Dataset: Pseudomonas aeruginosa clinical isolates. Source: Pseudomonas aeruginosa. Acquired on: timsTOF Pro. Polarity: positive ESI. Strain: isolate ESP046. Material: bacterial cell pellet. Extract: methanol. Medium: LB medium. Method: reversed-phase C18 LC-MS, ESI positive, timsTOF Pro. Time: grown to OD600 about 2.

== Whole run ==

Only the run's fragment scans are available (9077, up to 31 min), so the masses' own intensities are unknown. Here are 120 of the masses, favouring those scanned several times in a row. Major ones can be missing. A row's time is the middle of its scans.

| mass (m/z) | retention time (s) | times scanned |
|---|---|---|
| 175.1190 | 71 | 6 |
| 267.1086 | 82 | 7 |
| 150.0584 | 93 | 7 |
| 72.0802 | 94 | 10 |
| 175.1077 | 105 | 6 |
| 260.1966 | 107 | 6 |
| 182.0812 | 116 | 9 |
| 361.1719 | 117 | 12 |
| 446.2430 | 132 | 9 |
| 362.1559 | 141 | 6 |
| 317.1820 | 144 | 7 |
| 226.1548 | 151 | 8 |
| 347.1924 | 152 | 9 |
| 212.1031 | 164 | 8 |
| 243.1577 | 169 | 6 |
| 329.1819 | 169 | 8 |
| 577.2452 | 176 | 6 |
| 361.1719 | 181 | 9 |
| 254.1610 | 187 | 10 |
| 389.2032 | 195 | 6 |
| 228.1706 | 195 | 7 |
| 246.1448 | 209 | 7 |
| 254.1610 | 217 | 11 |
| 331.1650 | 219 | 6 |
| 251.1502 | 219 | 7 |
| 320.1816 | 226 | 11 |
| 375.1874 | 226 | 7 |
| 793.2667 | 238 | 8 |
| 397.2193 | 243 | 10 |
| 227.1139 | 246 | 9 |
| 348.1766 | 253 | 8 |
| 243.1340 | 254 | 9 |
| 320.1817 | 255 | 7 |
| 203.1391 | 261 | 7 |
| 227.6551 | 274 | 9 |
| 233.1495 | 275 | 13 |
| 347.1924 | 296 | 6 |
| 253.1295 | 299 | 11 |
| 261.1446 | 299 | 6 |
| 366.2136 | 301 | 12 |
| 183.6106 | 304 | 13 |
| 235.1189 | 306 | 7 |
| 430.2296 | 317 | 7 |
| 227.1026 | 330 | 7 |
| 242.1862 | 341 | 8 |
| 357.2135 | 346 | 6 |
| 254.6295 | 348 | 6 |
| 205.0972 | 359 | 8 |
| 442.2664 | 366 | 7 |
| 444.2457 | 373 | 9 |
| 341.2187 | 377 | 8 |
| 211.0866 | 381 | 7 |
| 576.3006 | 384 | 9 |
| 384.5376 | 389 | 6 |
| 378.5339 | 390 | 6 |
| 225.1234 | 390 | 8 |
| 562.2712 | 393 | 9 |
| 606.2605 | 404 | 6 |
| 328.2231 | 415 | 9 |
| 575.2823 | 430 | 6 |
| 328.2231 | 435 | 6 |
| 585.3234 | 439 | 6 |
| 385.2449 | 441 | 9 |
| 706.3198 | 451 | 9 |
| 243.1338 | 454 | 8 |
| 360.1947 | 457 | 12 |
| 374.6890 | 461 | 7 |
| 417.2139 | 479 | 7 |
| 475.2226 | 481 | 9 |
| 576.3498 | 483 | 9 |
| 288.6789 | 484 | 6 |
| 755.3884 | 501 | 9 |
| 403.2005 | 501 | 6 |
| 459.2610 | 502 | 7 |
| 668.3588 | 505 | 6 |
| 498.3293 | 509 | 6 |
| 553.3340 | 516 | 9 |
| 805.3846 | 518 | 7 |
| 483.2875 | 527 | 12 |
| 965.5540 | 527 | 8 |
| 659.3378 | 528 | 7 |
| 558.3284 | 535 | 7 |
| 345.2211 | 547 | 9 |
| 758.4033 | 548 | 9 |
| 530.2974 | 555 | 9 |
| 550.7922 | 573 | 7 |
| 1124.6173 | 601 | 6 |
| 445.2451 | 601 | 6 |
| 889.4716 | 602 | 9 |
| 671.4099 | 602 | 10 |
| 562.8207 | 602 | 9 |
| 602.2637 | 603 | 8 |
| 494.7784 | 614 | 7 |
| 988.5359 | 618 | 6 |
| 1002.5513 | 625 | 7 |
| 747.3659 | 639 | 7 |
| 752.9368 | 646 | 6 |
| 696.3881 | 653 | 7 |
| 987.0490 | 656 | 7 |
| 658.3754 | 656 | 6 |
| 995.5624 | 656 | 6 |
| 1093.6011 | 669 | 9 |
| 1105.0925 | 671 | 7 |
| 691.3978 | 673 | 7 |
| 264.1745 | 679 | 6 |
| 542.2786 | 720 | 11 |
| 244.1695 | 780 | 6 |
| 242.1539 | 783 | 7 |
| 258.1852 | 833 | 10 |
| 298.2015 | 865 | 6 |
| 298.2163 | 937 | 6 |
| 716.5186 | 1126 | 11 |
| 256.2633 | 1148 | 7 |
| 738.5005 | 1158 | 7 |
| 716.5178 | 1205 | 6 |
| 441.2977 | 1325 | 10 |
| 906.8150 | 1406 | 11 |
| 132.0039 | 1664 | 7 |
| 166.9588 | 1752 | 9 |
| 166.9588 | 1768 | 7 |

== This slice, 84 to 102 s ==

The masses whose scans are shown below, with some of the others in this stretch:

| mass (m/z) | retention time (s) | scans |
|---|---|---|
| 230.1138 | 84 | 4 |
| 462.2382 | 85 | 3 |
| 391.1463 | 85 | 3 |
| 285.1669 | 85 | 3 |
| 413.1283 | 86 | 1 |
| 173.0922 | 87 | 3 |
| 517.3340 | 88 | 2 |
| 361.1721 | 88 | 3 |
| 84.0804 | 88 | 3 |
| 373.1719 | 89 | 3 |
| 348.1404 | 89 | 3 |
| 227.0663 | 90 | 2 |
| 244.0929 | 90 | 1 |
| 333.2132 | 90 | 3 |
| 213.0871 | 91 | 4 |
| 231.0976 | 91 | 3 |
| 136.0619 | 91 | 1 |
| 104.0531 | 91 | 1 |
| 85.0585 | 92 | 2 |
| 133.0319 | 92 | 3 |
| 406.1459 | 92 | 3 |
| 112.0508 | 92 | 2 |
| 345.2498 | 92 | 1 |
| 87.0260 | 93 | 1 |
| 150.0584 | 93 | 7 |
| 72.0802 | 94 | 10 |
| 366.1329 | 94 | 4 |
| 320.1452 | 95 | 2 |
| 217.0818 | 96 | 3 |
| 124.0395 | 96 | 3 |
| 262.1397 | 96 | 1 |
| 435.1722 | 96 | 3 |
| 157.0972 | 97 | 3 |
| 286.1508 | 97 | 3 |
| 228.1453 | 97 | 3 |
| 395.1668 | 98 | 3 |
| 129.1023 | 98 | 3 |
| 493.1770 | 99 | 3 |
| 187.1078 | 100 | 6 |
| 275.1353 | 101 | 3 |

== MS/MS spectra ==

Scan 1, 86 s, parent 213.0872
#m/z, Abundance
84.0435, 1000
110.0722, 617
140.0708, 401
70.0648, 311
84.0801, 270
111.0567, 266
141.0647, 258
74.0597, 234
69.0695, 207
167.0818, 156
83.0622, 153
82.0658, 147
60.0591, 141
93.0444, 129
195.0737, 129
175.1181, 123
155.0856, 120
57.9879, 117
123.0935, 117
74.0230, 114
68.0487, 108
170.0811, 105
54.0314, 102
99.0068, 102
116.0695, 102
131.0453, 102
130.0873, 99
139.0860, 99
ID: Tentative composition C9H13N2O4+.
Annotated peaks: 170.0811 = C8H12NO3+ (loss of HNCO); 167.0818 = C8H11N2O2+ (loss of CH2O2); 140.0708 = C7H10NO2+ (loss of C2H3NO2); 139.0860 = C7H11N2O+ (loss of C2H2O3); 131.0453 = C4H7N2O3+ (loss of C5H6O); 130.0873 = C6H12NO2+ (loss of C3HNO2); 99.0068 = C4H3O3+; 93.0444 = C5H5N2+; 84.0801 = C5H10N+; 84.0435 = C4H6NO+; 82.0658 = C5H8N+; 74.0597 = C3H8NO+; 74.0230 = C2H4NO2+; 70.0648 = C4H8N+; 69.0695 = C5H9+; 68.0487 = C4H6N+

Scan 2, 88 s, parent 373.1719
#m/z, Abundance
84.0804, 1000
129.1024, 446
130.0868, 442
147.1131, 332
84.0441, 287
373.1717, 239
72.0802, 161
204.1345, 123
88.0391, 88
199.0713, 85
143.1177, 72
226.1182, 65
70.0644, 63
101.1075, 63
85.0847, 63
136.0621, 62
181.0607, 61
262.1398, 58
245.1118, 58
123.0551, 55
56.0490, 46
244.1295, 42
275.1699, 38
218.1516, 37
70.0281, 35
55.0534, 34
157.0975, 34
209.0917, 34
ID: [M+H]+ of C15H24N4O7; a weak lead is PyroGlu-Asp-Lys, NCCCCC(NC(=O)C(CC(=O)O)NC(=O)C1CCC(=O)N1)C(=O)O or something close to it.
Ranked candidates: PyroGlu-Asp-Lys, NCCCCC(NC(=O)C(CC(=O)O)NC(=O)C1CCC(=O)N1)C(=O)O as [M+H]+ (33%); Glu-Asp-Lys, NCCCCC(NC(=O)C(CC(=O)O)NC(=O)C(N)CCC(=O)O)C(=O)O as [M+H-H2O]+ (3%); something else (64%)
Annotated peaks: 373.1717 = precursor; 262.1398 = C10H20N3O5+; 244.1295 = C10H18N3O4+; 226.1182 = C10H16N3O3+; 204.1345 = C8H18N3O3+; 199.0713 = C8H11N2O4+; 181.0607 = C8H9N2O3+; 147.1131 = C6H15N2O2+; 143.1177 = C7H15N2O+; 130.0868 = C6H12NO2+; 129.1024 = C6H13N2O+; 123.0551 = C6H7N2O+; 101.1075 = C5H13N2+; 88.0391 = C3H6NO2+; 84.0804 = C5H10N+; 84.0441 = C4H6NO+; 72.0802 = C4H10N+; 70.0644 = C4H8N+; 56.0490 = C3H6N+

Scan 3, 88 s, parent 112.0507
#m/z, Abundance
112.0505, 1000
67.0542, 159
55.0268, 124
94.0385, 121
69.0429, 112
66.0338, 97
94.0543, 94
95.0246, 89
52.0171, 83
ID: Composition C4H6N3O+; not identified further. May be an in-source fragment.

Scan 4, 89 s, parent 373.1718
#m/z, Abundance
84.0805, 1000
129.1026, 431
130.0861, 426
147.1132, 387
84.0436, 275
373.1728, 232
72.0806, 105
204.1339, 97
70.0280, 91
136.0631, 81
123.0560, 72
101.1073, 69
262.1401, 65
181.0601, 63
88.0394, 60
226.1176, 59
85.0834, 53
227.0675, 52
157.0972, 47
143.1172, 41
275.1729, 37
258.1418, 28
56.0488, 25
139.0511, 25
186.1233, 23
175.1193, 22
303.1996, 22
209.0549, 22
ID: [M+H]+ of C15H24N4O7; a weak lead is PyroGlu-Asp-Lys, NCCCCC(NC(=O)C(CC(=O)O)NC(=O)C1CCC(=O)N1)C(=O)O or something close to it.
Ranked candidates: PyroGlu-Asp-Lys, NCCCCC(NC(=O)C(CC(=O)O)NC(=O)C1CCC(=O)N1)C(=O)O as [M+H]+ (33%); Glu-Asp-Lys, NCCCCC(NC(=O)C(CC(=O)O)NC(=O)C(N)CCC(=O)O)C(=O)O as [M+H-H2O]+ (3%); something else (64%)
Annotated peaks: 373.1728 = precursor; 262.1401 = C10H20N3O5+; 204.1339 = C8H18N3O3+; 181.0601 = C8H9N2O3+; 157.0972 = C7H13N2O2+; 147.1132 = C6H15N2O2+; 143.1172 = C7H15N2O+; 130.0861 = C6H12NO2+; 129.1026 = C6H13N2O+; 123.0560 = C6H7N2O+; 101.1073 = C5H13N2+; 88.0394 = C3H6NO2+; 84.0805 = C5H10N+; 84.0436 = C4H6NO+; 72.0806 = C4H10N+; 70.0280 = C3H4NO+

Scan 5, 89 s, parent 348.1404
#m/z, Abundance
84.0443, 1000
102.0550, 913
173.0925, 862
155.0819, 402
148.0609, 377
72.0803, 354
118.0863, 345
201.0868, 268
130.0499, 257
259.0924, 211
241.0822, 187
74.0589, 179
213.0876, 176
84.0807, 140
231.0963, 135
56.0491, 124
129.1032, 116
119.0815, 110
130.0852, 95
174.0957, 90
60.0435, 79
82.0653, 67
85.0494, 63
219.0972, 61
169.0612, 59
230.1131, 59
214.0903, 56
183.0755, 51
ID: Ion C13H22N3O8+, likely [M+H]+ of C13H21N3O8; structure open.
Annotated peaks: 259.0924 = C10H15N2O6+ (loss of C3H7NO2); 241.0822 = C10H13N2O5+; 230.1131 = C9H16N3O4+; 219.0972 = C8H15N2O5+; 213.0876 = C9H13N2O4+; 201.0868 = C8H13N2O4+; 173.0925 = C7H13N2O3+; 169.0612 = C7H9N2O3+; 155.0819 = C7H11N2O2+; 148.0609 = C5H10NO4+; 130.0499 = C5H8NO3+; 129.1032 = C6H13N2O+; 119.0815 = C4H11N2O2+; 118.0863 = C5H12NO2+; 102.0550 = C4H8NO2+; 84.0807 = C5H10N+; 84.0443 = C4H6NO+; 82.0653 = C5H8N+; 72.0803 = C4H10N+; 60.0435 = C2H6NO+; 56.0491 = C3H6N+

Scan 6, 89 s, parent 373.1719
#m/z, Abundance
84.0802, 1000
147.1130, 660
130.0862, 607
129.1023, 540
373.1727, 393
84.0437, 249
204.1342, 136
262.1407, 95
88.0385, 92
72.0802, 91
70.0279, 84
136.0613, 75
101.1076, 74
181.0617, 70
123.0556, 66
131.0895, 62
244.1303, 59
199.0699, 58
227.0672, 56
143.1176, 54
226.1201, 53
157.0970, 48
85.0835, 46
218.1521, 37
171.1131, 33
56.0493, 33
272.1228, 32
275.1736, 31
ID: [M+H]+ of C15H24N4O7; a weak lead is PyroGlu-Asp-Lys, NCCCCC(NC(=O)C(CC(=O)O)NC(=O)C1CCC(=O)N1)C(=O)O or something close to it.
Ranked candidates: PyroGlu-Asp-Lys, NCCCCC(NC(=O)C(CC(=O)O)NC(=O)C1CCC(=O)N1)C(=O)O as [M+H]+ (33%); Glu-Asp-Lys, NCCCCC(NC(=O)C(CC(=O)O)NC(=O)C(N)CCC(=O)O)C(=O)O as [M+H-H2O]+ (3%); something else (64%)
Annotated peaks: 373.1727 = precursor; 262.1407 = C10H20N3O5+; 227.0672 = C9H11N2O5+; 204.1342 = C8H18N3O3+; 181.0617 = C8H9N2O3+; 157.0970 = C7H13N2O2+; 147.1130 = C6H15N2O2+; 143.1176 = C7H15N2O+; 136.0613 = C4H10NO4+; 130.0862 = C6H12NO2+; 129.1023 = C6H13N2O+; 123.0556 = C6H7N2O+; 101.1076 = C5H13N2+; 88.0385 = C3H6NO2+; 84.0802 = C5H10N+; 84.0437 = C4H6NO+; 72.0802 = C4H10N+; 70.0279 = C3H4NO+

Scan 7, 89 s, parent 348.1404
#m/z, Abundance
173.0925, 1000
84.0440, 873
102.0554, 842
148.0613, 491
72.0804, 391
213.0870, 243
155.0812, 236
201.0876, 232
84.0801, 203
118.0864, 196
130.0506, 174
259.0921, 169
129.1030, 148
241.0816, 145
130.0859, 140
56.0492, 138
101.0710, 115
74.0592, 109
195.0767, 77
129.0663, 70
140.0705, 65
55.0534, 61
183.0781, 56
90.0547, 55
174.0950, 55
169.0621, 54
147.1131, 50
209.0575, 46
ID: Ion C13H22N3O8+, likely [M+H]+ of C13H21N3O8; structure open.
Annotated peaks: 259.0921 = C10H15N2O6+ (loss of C3H7NO2); 241.0816 = C10H13N2O5+; 213.0870 = C9H13N2O4+; 201.0876 = C8H13N2O4+; 195.0767 = C9H11N2O3+; 173.0925 = C7H13N2O3+; 155.0812 = C7H11N2O2+; 148.0613 = C5H10NO4+; 147.1131 = C6H15N2O2+; 140.0705 = C7H10NO2+; 130.0859 = C6H12NO2+; 130.0506 = C5H8NO3+; 129.1030 = C6H13N2O+; 129.0663 = C5H9N2O2+; 118.0864 = C5H12NO2+; 102.0554 = C4H8NO2+; 101.0710 = C4H9N2O+; 90.0547 = C3H8NO2+; 84.0801 = C5H10N+; 84.0440 = C4H6NO+; 74.0592 = C3H8NO+; 72.0804 = C4H10N+; 56.0492 = C3H6N+; 55.0534 = C4H7+

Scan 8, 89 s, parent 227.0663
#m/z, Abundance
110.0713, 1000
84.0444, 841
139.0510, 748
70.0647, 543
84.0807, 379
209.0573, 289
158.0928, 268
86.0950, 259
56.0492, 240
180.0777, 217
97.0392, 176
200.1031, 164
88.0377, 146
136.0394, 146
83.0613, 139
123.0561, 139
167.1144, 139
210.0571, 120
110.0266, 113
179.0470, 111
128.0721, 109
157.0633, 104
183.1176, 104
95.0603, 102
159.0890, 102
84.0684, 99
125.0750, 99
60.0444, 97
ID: Tentative composition C9H11N2O5+.

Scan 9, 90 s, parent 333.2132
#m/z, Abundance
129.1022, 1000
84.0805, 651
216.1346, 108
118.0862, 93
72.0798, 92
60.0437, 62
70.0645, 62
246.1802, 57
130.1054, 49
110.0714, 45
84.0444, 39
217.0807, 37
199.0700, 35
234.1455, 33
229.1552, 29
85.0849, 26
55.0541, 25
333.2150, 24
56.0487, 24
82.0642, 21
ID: [M+H]+ of C14H28N4O5; a weak lead is Ser-Lys-Val, CC(C)C(NC(=O)C(CCCCN)NC(=O)C(N)CO)C(=O)O or something close to it. Class: Polypeptides.
Annotated peaks: 333.2150 = precursor; 216.1346 = C9H18N3O3+; 129.1022 = C6H13N2O+; 118.0862 = C5H12NO2+; 110.0714 = C5H8N3+; 84.0805 = C5H10N+; 72.0798 = C4H10N+; 70.0645 = C4H8N+; 60.0437 = C2H6NO+

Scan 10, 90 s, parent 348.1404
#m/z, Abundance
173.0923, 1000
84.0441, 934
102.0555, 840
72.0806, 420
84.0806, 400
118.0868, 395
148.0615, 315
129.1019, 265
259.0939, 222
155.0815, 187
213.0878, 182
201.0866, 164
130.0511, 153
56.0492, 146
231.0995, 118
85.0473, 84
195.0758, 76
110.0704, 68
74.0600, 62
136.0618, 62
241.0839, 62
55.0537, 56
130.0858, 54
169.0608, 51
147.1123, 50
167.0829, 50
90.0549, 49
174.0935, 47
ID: Ion C13H22N3O8+, likely [M+H]+ of C13H21N3O8; structure open.
Annotated peaks: 231.0995 = C12H13N3O2+•; 213.0878 = C9H13N2O4+; 201.0866 = C8H13N2O4+; 195.0758 = C9H11N2O3+; 173.0923 = C7H13N2O3+; 169.0608 = C7H9N2O3+; 155.0815 = C7H11N2O2+; 148.0615 = C5H10NO4+; 147.1123 = C6H15N2O2+; 130.0858 = C6H12NO2+; 129.1019 = C6H13N2O+; 118.0868 = C5H12NO2+; 110.0704 = C5H8N3+; 102.0555 = C4H8NO2+; 90.0549 = C3H8NO2+; 84.0806 = C5H10N+; 84.0441 = C4H6NO+; 74.0600 = C3H8NO+; 72.0806 = C4H10N+; 56.0492 = C3H6N+; 55.0537 = C4H7+

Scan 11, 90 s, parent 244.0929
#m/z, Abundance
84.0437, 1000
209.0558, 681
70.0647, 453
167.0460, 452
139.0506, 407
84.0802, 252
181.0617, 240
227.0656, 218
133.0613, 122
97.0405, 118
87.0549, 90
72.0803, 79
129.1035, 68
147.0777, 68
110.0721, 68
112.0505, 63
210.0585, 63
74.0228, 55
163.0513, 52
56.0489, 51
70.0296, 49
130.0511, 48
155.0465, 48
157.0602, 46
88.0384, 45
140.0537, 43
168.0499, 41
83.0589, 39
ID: Composition C9H14N3O5+; not identified further.
Annotated peaks: 227.0656 = C9H11N2O5+ (loss of NH3); 209.0558 = C9H9N2O4+ (loss of H2O + NH3); 181.0617 = C8H9N2O3+ (loss of CH5NO2); 167.0460 = C7H7N2O3+ (loss of C2H7NO2); 157.0602 = C6H9N2O3+ (loss of C3H5NO2); 139.0506 = C6H7N2O2+; 133.0613 = C4H9N2O3+; 112.0505 = C4H6N3O+; 110.0721 = C5H8N3+; 97.0405 = C4H5N2O+; 87.0549 = C3H7N2O+; 84.0802 = C5H10N+; 84.0437 = C4H6NO+; 74.0228 = C2H4NO2+; 72.0803 = C4H10N+; 70.0647 = C4H8N+; 70.0296 = C3H4NO+; 56.0489 = C3H6N+

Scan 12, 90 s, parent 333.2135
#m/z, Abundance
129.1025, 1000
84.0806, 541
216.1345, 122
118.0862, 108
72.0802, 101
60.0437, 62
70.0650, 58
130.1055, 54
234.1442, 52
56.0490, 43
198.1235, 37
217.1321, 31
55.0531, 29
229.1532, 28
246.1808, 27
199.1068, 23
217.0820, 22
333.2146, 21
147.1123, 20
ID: [M+H]+ of C14H28N4O5; a weak lead is Ser-Lys-Val, CC(C)C(NC(=O)C(CCCCN)NC(=O)C(N)CO)C(=O)O or something close to it. Class: Polypeptides.
Annotated peaks: 333.2146 = precursor; 234.1442 = C9H20N3O4+ (loss of C5H9NO); 216.1345 = C9H18N3O3+; 129.1025 = C6H13N2O+; 118.0862 = C5H12NO2+; 84.0806 = C5H10N+; 72.0802 = C4H10N+; 70.0650 = C4H8N+; 60.0437 = C2H6NO+; 56.0490 = C3H6N+

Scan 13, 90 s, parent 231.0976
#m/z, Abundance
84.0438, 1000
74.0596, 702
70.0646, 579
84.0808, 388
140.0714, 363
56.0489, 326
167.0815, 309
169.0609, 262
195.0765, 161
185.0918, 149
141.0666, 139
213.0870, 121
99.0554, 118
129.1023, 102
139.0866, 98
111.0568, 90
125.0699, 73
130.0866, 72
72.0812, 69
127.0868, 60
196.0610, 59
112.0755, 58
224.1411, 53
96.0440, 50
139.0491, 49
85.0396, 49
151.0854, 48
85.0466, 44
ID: Composition C9H15N2O5+; not identified further. Class: Carboxylic acids and derivatives.
Annotated peaks: 213.0870 = C9H13N2O4+ (loss of H2O); 196.0610 = C9H10NO4+ (loss of H2O + NH3); 195.0765 = C9H11N2O3+ (loss of 2 H2O); 185.0918 = C8H13N2O3+ (loss of CH2O2); 169.0609 = C7H9N2O3+ (loss of C2H6O2); 167.0815 = C8H11N2O2+ (loss of CH2O2 + H2O); 141.0666 = C6H9N2O2+ (loss of C3H6O3); 140.0714 = C7H10NO2+ (loss of C2H5NO3); 139.0866 = C7H11N2O+ (loss of C2H4O4); 130.0866 = C6H12NO2+; 129.1023 = C6H13N2O+; 127.0868 = C6H11N2O+; 112.0755 = C6H10NO+; 99.0554 = C4H7N2O+; 96.0440 = C5H6NO+; 85.0396 = C3H5N2O+; 84.0808 = C5H10N+; 84.0438 = C4H6NO+; 74.0596 = C3H8NO+; 72.0812 = C4H10N+; 70.0646 = C4H8N+; 56.0489 = C3H6N+

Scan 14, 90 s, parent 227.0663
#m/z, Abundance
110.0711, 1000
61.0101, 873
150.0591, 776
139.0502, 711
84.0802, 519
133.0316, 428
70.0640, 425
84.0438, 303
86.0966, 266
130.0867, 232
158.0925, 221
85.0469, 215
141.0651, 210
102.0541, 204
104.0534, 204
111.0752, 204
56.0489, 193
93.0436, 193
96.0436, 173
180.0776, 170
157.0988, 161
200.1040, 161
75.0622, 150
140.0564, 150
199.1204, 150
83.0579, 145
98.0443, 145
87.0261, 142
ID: Tentative composition C9H11N2O5+. This scan alone may not settle the call.

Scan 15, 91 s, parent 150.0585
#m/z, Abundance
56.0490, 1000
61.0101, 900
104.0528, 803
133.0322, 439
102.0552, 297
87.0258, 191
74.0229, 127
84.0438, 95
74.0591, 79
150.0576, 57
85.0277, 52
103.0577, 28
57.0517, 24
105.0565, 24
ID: Putatively Methionine (C5H11NO2S, [M+H]+): CSCCC(N)C(=O)O. (Carboxylic acids and derivatives).
Annotated peaks: 150.0576 = precursor; 133.0322 = C5H9O2S+ (loss of NH3); 104.0528 = C4H10NS+ (loss of CH2O2); 102.0552 = C4H8NO2+ (loss of CH4S); 87.0258 = C4H7S+ (loss of CH5NO2); 85.0277 = C4H5O2+; 84.0438 = C4H6NO+; 74.0229 = C2H4NO2+ (loss of C3H8S); 61.0101 = C2H5S+ (loss of C3H7NO2); 56.0490 = C3H6N+ (loss of C2H6O2S)

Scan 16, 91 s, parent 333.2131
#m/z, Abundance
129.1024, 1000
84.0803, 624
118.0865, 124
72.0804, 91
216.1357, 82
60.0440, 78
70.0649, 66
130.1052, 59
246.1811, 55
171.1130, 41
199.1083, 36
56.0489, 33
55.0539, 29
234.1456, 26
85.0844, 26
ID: [M+H]+ of C14H28N4O5; a weak lead is Ser-Lys-Val, CC(C)C(NC(=O)C(CCCCN)NC(=O)C(N)CO)C(=O)O or something close to it. Class: Polypeptides.
Annotated peaks: 246.1811 = C11H24N3O3+ (loss of C3H5NO2); 171.1130 = C8H15N2O2+; 129.1024 = C6H13N2O+; 118.0865 = C5H12NO2+; 84.0803 = C5H10N+; 72.0804 = C4H10N+; 70.0649 = C4H8N+; 60.0440 = C2H6NO+

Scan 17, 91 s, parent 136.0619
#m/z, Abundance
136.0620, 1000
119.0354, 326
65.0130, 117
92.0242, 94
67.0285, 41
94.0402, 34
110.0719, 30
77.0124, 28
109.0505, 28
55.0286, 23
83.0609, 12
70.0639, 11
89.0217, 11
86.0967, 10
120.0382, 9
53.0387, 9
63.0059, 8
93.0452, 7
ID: [M+H]+, C5H5N5, Nc1ncnc2[nH]cnc12, Adenine [level 2]. Belongs to Organoheterocyclic compounds / Imidazopyrimidines.
Annotated peaks: 136.0620 = precursor; 119.0354 = C5H3N4+ (loss of NH3); 109.0505 = C4H5N4+ (loss of HCN); 94.0402 = C4H4N3+ (loss of CH2N2); 92.0242 = C4H2N3+ (loss of CH4N2); 67.0285 = C3H3N2+ (loss of C2H3N3); 65.0130 = C3HN2+ (loss of C2H5N3); 55.0286 = C2H3N2+ (loss of C3H3N3)

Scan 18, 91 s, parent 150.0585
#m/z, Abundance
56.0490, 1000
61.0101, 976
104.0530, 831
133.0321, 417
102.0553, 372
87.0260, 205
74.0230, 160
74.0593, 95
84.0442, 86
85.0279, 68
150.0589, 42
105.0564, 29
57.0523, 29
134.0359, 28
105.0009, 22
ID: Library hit: Methionine; C5H11NO2S; [M+H]+; OC(=O)C(N)CCSC. (Organic acids and derivatives > Carboxylic acids and derivatives).
Annotated peaks: 150.0589 = precursor; 133.0321 = C5H9O2S+ (loss of NH3); 104.0530 = C4H10NS+ (loss of CH2O2); 102.0553 = C4H8NO2+ (loss of CH4S); 87.0260 = C4H7S+ (loss of CH5NO2); 85.0279 = C4H5O2+; 84.0442 = C4H6NO+; 74.0593 = C3H8NO+ (loss of C2H4OS); 74.0230 = C2H4NO2+ (loss of C3H8S); 61.0101 = C2H5S+ (loss of C3H7NO2); 56.0490 = C3H6N+ (loss of C2H6O2S)

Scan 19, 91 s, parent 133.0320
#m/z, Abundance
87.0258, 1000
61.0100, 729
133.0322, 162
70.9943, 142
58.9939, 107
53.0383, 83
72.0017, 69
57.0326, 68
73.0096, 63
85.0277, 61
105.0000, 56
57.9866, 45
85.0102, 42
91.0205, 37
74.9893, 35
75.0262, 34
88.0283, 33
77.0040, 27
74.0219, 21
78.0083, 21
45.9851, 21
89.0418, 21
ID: Elutes with scan 15, and together they fit one molecule, C5H11NO2S, as [M+H]+ there and [M+H-NH3]+ here. The ion is then C5H9O2S+.
Ranked candidates for C5H8O2S [M+H]+: 3-methylsulfanyloxolan-2-one, CSC1CCOC1=O (42%); something else (58%)
Annotated peaks: 133.0322 = precursor; 105.0000 = C3H5O2S+ (loss of C2H4); 87.0258 = C4H7S+ (loss of CH2O2); 85.0277 = C4H5O2+ (loss of CH4S); 85.0102 = C4H5S+ (loss of CH4O2); 70.9943 = C3H3S+ (loss of C2H6O2); 61.0100 = C2H5S+ (loss of C3H4O2); 57.0326 = C3H5O+ (loss of C2H4OS); 53.0383 = C4H5+ (loss of CH4O2S)

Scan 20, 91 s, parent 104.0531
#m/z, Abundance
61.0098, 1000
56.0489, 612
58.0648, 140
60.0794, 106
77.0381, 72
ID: Ion C4H10NS+, likely [M+H]+ of C4H9NS; structure open. This scan alone may not settle the call.
Ranked candidates for C4H9NS [M+H]+: 1-(methylsulfanylmethyl)aziridine, CSCN1CC1 (8%); CSCCC=N (in silico) (4%); 2-(aziridin-1-yl)ethanethiol, SCCN1CC1 (4%); N-(methylsulfanylmethyl)ethenamine, C=CNCSC (3%); something else (81%)
Annotated peaks: 61.0098 = C2H5S+ (loss of C2H5N); 58.0648 = C3H8N+ (loss of CH2S); 56.0489 = C3H6N+ (loss of CH4S)

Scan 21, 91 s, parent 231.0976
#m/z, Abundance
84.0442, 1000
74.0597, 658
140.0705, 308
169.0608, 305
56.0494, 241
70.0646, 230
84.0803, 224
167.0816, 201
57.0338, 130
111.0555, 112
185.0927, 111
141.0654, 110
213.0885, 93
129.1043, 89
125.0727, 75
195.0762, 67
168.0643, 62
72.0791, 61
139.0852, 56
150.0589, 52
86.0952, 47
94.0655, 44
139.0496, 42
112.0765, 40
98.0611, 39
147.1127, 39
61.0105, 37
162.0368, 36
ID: Composition C9H15N2O5+; not identified further. Class: Carboxylic acids and derivatives.
Annotated peaks: 195.0762 = C9H11N2O3+ (loss of 2 H2O); 185.0927 = C8H13N2O3+ (loss of CH2O2); 169.0608 = C7H9N2O3+ (loss of C2H6O2); 167.0816 = C8H11N2O2+ (loss of CH2O2 + H2O); 141.0654 = C6H9N2O2+ (loss of C3H6O3); 140.0705 = C7H10NO2+ (loss of C2H5NO3); 139.0496 = C6H7N2O2+ (loss of C3H8O3); 112.0765 = C6H10NO+; 111.0555 = C5H7N2O+; 94.0655 = C6H8N+; 84.0803 = C5H10N+; 84.0442 = C4H6NO+; 74.0597 = C3H8NO+; 70.0646 = C4H8N+; 57.0338 = C3H5O+; 56.0494 = C3H6N+

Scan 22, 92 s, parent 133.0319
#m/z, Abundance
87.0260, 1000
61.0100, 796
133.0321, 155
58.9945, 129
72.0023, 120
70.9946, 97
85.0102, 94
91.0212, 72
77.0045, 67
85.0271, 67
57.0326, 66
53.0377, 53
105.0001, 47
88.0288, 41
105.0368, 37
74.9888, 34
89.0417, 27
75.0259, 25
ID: Comes out with scan 15, and the two masses fit one molecule, C5H11NO2S, as [M+H]+ there and [M+H-NH3]+ here. So this ion is probably C5H9O2S+.
Ranked candidates for C5H8O2S [M+H]+: 3-methylsulfanyloxolan-2-one, CSC1CCOC1=O (42%); something else (58%)
Annotated peaks: 133.0321 = precursor; 105.0001 = C3H5O2S+ (loss of C2H4); 91.0212 = C3H7OS+ (loss of C2H2O); 87.0260 = C4H7S+ (loss of CH2O2); 85.0102 = C4H5S+ (loss of CH4O2); 70.9946 = C3H3S+ (loss of C2H6O2); 61.0100 = C2H5S+ (loss of C3H4O2); 58.9945 = C2H3S+ (loss of C3H6O2); 57.0326 = C3H5O+ (loss of C2H4OS); 53.0377 = C4H5+ (loss of CH4O2S)

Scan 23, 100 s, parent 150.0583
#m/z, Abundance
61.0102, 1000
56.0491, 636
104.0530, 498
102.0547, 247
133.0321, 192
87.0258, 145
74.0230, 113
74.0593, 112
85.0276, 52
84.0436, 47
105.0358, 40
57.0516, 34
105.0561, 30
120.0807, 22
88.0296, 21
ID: [M+H]+ of Methionine (C5H11NO2S); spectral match. CSCCC(N)C(=O)O. Class: Organic acids and derivatives / Carboxylic acids and derivatives.
Annotated peaks: 133.0321 = C5H9O2S+ (loss of NH3); 104.0530 = C4H10NS+ (loss of CH2O2); 102.0547 = C4H8NO2+ (loss of CH4S); 87.0258 = C4H7S+ (loss of CH5NO2); 85.0276 = C4H5O2+; 84.0436 = C4H6NO+; 74.0593 = C3H8NO+ (loss of C2H4OS); 74.0230 = C2H4NO2+ (loss of C3H8S); 61.0102 = C2H5S+ (loss of C3H7NO2); 56.0491 = C3H6N+ (loss of C2H6O2S)

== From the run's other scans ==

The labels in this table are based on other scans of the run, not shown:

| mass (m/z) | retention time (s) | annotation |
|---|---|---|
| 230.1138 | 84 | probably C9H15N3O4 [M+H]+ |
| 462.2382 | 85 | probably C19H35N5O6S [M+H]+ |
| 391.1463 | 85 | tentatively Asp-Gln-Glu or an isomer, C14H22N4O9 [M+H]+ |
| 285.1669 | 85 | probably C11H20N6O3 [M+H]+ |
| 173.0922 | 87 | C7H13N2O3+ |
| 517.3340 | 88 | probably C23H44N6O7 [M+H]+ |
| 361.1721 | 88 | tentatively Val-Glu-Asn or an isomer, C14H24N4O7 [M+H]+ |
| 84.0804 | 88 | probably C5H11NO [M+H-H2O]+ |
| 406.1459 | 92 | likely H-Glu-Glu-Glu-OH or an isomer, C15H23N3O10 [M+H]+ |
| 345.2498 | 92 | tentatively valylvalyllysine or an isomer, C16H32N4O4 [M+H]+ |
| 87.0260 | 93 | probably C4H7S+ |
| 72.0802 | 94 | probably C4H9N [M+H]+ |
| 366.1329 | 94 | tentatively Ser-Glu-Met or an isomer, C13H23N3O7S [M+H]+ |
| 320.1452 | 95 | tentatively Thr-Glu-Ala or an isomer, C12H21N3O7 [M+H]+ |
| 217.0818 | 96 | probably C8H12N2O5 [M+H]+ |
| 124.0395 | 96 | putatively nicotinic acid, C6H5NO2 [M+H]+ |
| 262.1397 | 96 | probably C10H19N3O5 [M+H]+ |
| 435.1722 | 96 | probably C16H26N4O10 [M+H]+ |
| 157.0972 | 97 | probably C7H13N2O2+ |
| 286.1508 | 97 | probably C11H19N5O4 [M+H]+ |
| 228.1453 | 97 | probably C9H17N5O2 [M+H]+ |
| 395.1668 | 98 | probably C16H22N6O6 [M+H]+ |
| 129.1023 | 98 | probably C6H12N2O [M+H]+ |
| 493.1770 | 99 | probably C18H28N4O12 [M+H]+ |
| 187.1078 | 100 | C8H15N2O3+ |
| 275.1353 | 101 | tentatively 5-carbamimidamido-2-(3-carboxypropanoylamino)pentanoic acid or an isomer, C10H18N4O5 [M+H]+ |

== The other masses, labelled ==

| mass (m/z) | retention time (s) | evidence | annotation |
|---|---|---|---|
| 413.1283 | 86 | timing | probably [M+Na]+ of the molecule that gives 391.1463 (tentatively Asp-Gln-Glu or an isomer) |
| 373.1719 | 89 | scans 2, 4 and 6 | tentatively PyroGlu-Asp-Lys or an isomer, C15H24N4O7 [M+H]+ |
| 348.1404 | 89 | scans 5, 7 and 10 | probably C13H21N3O8 [M+H]+ |
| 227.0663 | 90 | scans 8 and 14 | tentatively C9H11N2O5+ |
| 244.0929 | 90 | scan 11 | C9H14N3O5+ |
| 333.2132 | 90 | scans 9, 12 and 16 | tentatively Ser-Lys-Val or an isomer, C14H28N4O5 [M+H]+ |
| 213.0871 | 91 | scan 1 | tentatively C9H13N2O4+ |
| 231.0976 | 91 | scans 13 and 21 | C9H15N2O5+ |
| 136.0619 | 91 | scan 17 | putatively Adenine, C5H5N5 [M+H]+ |
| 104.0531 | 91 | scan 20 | probably C4H9NS [M+H]+ |
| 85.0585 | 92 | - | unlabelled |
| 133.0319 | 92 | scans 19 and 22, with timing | probably [M+H-NH3]+ of the molecule that gives 150.0584 (putatively Methionine) |
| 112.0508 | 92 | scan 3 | probably C4H6N3O+ |
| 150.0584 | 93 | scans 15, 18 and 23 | putatively Methionine, C5H11NO2S [M+H]+ |

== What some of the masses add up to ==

- At 85 s, 2 masses probably come from one molecule, tentatively Asp-Gln-Glu or an isomer (C14H22N4O9): 391.1463 [M+H]+ and 413.1283 [M+Na]+.
- At 93 s, 2 masses probably come from one molecule, putatively Methionine (C5H11NO2S): 150.0584 [M+H]+ and 133.0319 [M+H-NH3]+.